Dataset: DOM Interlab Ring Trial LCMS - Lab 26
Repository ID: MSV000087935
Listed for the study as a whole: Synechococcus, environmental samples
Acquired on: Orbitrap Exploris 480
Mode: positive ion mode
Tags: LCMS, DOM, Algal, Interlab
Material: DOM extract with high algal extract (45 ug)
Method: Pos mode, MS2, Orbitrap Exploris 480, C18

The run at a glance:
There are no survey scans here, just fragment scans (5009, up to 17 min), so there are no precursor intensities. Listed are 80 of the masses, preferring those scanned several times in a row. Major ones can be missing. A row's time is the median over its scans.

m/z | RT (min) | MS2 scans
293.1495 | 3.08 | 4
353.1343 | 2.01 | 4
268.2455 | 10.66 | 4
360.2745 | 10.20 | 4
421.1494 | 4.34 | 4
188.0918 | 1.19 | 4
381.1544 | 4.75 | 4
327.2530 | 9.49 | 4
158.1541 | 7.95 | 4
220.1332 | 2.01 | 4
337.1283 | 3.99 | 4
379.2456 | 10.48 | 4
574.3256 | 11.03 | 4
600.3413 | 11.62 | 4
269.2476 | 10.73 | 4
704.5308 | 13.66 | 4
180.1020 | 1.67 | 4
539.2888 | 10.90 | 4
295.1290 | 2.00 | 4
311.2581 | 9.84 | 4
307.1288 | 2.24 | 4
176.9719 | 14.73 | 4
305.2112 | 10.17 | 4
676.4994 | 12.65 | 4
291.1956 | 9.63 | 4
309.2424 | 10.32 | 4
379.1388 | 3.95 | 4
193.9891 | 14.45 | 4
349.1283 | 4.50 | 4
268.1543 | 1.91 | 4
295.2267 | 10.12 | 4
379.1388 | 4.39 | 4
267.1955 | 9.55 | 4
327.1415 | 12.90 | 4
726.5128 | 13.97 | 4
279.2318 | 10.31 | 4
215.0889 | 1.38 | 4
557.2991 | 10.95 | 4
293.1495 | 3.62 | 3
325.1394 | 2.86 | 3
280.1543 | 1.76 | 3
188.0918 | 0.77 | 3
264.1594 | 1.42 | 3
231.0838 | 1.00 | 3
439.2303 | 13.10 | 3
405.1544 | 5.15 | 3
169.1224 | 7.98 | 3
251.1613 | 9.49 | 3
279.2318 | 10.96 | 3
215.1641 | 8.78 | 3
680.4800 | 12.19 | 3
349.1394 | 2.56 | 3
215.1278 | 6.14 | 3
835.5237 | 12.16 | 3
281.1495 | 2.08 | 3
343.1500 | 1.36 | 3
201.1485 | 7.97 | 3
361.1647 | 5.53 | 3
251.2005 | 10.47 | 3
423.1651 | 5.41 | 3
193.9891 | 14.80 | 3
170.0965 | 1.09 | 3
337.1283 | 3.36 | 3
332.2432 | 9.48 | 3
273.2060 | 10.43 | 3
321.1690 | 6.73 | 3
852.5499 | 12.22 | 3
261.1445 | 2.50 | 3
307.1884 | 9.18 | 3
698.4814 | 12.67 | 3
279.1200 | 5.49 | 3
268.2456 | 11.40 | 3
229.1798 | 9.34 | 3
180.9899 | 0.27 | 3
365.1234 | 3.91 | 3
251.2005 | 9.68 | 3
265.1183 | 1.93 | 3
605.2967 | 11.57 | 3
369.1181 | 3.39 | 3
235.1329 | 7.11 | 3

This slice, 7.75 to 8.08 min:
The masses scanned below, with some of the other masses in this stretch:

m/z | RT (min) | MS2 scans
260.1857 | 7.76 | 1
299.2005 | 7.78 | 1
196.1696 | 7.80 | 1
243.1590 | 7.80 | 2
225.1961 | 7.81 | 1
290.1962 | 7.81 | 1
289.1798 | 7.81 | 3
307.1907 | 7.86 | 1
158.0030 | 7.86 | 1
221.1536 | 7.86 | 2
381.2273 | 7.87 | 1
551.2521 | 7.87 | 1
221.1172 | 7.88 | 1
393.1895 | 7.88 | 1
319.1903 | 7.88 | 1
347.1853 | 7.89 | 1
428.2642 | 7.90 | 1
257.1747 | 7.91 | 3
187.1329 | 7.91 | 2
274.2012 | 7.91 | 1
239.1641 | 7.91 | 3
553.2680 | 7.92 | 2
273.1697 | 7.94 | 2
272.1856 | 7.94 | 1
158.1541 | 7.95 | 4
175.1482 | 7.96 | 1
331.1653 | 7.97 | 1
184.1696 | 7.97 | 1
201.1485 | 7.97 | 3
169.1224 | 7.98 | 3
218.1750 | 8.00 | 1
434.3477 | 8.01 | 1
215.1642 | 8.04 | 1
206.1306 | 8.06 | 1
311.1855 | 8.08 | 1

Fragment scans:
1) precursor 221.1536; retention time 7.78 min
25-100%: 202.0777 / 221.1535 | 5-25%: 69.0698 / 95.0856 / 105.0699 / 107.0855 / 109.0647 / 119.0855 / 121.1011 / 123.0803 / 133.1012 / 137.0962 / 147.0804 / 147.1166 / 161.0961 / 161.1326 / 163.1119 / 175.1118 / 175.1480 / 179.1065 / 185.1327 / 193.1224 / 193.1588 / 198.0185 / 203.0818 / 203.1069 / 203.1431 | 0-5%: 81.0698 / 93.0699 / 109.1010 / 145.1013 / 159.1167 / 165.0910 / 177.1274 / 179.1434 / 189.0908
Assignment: Precursor loses H2O to 203.1431, CH2O2 to 175.1480, C2H6O to 175.1118, C2H4O2 to 161.1326. Fragments: 203.1431 C14H19O+, 175.1480 C13H19+. The ion is C14H21O2+.

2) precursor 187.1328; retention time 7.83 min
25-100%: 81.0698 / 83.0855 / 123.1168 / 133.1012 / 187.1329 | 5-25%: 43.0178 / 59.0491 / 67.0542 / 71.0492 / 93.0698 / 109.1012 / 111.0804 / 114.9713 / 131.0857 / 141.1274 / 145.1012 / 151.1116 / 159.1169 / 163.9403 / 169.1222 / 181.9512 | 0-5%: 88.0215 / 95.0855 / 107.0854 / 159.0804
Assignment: Fragments: 133.1012 C10H13+, 123.1168 C9H15+. The ion is C10H19O3+. May be an in-source fragment.

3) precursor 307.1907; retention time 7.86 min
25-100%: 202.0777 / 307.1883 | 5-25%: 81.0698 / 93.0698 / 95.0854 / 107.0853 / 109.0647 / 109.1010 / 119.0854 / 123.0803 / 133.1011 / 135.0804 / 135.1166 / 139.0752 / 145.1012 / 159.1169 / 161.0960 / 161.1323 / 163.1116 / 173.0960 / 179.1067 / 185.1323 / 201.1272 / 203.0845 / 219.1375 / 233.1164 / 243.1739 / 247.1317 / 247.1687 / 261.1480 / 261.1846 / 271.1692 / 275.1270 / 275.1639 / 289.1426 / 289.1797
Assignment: Precursor loses H2O to 289.1797, CH4O to 275.1639, 2 H2O to 271.1692, C2H4O2 to 247.1687. Low-mass fragments fit 161.1323 C12H17+, 145.1012 C11H13+, 119.0854 C9H11+, 107.0853 C8H11+, 95.0854 C7H11+.

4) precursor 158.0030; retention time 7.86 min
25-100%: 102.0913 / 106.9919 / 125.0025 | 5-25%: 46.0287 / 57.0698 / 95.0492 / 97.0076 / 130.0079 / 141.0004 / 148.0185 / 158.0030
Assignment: Unknown.

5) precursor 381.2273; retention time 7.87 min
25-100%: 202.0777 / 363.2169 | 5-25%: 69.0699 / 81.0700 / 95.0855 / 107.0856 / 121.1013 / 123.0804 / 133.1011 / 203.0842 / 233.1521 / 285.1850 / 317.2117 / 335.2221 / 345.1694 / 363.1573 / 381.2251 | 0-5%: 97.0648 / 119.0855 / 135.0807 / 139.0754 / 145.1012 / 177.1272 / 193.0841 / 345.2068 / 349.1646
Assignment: Peaks explained: 363.2169 C21H31O5+, 335.2221 C20H31O4+, 317.2117 C20H29O3+, 81.0700 C6H9+. Tentative composition C21H33O6+.

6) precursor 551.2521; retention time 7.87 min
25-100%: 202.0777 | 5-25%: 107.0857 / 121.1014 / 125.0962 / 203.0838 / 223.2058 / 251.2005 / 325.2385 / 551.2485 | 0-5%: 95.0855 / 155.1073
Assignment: Low-mass fragments fit 125.0962 C8H13O+, 107.0857 C8H11+.

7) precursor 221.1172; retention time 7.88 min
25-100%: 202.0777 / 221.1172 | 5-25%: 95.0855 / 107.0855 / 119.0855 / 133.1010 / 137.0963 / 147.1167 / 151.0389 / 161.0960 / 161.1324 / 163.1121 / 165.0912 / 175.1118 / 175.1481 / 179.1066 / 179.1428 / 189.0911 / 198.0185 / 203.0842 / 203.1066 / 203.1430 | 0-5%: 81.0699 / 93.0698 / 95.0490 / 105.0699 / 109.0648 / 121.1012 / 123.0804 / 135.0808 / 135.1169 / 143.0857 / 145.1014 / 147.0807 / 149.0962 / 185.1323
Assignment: Precursor loses H2O to 203.1066, CH2O2 to 175.1118, C2H4O2 to 161.0960, C2H2O3 to 147.1167. Tentative composition C13H17O3+. This spectrum alone may not be enough to confirm it.

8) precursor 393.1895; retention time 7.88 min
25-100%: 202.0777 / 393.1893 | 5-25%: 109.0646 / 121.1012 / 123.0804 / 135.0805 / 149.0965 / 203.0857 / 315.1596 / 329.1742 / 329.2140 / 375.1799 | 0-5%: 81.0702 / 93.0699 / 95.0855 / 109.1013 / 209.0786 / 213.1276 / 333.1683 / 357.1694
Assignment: Tentative composition C21H29O7+. A better scan would help confirm this.

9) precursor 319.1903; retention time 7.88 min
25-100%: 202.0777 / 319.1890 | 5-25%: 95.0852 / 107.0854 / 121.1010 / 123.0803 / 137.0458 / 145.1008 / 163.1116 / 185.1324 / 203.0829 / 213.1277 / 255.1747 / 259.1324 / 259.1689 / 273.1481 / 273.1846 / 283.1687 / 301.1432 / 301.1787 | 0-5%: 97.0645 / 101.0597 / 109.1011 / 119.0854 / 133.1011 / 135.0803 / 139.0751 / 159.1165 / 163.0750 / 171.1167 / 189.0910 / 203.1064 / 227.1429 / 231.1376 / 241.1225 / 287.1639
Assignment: Precursor loses H2O to 301.1787, C2H6O to 273.1481, C2H4O2 to 259.1689. Peaks explained: 283.1687 C19H23O2+, 273.1481 C17H21O3+, 259.1689 C17H23O2+. The ion is C19H27O4+.

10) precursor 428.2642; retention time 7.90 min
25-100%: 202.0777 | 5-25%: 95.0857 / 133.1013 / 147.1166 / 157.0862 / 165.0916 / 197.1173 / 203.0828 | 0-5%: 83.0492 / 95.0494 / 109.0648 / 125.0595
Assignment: The ion is C22H38NO7+. A better scan would help confirm this.

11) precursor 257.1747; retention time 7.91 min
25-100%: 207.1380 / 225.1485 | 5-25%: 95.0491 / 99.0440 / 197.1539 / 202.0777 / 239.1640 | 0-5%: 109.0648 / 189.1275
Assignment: Fragments: 225.1485 C13H21O3+, 207.1380 C13H19O2+, 95.0491 C6H7O+. C14H25O4+; most likely C14H24O4 as [M+H]+. No structure assigned.

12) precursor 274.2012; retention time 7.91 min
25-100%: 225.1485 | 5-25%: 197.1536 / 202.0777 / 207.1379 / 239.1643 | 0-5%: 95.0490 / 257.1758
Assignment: Elutes with scan 11, and the two masses fit one molecule, C14H24O4, as [M+H]+ there and [M+NH4]+ here. So this ion is probably C14H28NO4+.

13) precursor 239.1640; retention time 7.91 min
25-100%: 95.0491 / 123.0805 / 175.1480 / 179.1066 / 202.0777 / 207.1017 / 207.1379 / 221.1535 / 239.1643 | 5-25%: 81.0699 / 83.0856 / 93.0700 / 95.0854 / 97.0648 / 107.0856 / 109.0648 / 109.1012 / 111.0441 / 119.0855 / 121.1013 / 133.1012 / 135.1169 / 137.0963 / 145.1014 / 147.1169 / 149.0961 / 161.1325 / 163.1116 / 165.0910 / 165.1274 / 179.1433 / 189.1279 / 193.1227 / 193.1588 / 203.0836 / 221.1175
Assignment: Precursor loses H2O to 221.1535, CH4O to 207.1379, C2H6O to 193.1227, CH2O2 + H2O to 175.1480. Assigned product ions: 221.1535 C14H21O2+, 207.1379 C13H19O2+, 179.1066 C11H15O2+, 175.1480 C13H19+, 119.0855 C9H11+, 95.0491 C6H7O+. C14H23O3+; most likely C14H22O3 as [M+H]+. No structure assigned.

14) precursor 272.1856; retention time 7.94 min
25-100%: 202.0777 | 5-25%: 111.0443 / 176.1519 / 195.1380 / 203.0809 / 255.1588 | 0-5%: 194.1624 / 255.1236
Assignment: Precursor loses NH3 to 255.1588. The ion is C14H26NO4+. Another ion of the same compound would help confirm this. Some main peaks are unassigned, so the spectrum may be mixed.

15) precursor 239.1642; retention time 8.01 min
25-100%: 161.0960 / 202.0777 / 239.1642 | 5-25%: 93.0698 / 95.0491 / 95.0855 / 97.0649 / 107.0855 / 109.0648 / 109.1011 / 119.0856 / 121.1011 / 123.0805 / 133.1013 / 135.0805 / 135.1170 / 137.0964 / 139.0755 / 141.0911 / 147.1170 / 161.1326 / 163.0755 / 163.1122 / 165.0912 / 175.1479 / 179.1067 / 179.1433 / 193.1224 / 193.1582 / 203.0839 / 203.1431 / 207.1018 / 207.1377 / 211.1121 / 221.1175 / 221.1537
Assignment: Precursor loses H2O to 221.1537, CH4O to 207.1377, CH2O2 to 193.1582, CH2O2 + H2O to 175.1479. The ion is C14H23O3+.

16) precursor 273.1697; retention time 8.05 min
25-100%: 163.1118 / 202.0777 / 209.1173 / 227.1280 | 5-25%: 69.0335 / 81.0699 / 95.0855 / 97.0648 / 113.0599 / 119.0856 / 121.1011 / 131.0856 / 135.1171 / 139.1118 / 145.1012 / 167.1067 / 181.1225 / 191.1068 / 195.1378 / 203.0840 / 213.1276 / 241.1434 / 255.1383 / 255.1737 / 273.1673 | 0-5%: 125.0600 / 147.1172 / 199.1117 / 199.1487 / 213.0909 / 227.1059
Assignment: Peaks explained: 227.1280 C12H19O4+, 209.1173 C12H17O3+. C14H25O5+; most likely C14H24O5 as [M+H]+. No structure assigned.

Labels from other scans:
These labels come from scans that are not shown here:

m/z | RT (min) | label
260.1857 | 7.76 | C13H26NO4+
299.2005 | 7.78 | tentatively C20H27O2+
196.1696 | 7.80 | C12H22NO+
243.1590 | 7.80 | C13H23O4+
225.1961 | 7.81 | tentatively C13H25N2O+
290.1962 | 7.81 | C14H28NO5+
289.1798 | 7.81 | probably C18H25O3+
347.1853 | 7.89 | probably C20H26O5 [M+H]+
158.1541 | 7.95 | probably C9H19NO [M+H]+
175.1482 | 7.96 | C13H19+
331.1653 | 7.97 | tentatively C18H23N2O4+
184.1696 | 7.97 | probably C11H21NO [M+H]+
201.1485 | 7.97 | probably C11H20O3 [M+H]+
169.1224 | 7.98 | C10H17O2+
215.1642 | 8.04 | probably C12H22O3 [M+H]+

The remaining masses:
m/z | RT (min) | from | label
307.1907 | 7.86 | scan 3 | unlabelled
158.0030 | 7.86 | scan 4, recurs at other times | unlabelled (perhaps background, or a peak's tail)
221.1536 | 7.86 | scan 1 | C14H21O2+
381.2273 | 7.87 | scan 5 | tentatively C21H33O6+
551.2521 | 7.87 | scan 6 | unlabelled
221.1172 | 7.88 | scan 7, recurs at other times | tentatively C13H17O3+ (perhaps background, or a peak's tail)
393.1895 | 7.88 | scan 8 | tentatively C21H29O7+
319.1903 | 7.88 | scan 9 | probably C19H27O4+
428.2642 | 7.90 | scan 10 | probably C22H38NO7+
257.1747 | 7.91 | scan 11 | probably C14H24O4 [M+H]+
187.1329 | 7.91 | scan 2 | C10H19O3+
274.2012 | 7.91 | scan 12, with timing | probably [M+NH4]+ of the molecule that gives 257.1747 (C14H24O4)
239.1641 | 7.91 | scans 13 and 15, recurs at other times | probably C14H22O3 [M+H]+ (perhaps background, or a peak's tail)
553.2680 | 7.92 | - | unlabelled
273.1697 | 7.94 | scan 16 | probably C14H24O5 [M+H]+
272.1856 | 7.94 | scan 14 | probably C14H26NO4+ (the spectrum may be mixed)
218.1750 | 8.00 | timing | probably [M+NH4]+ of the molecule that gives 201.1485 (C11H20O3)
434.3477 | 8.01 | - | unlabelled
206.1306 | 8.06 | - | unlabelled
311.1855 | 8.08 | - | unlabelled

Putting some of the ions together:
- At 7.91 min, 2 masses probably come from one molecule, C14H24O4: 257.1747 [M+H]+ and 274.2012 [M+NH4]+.
- At 7.97 min, 2 masses probably come from one molecule, C11H20O3: 201.1485 [M+H]+ and 218.1750 [M+NH4]+.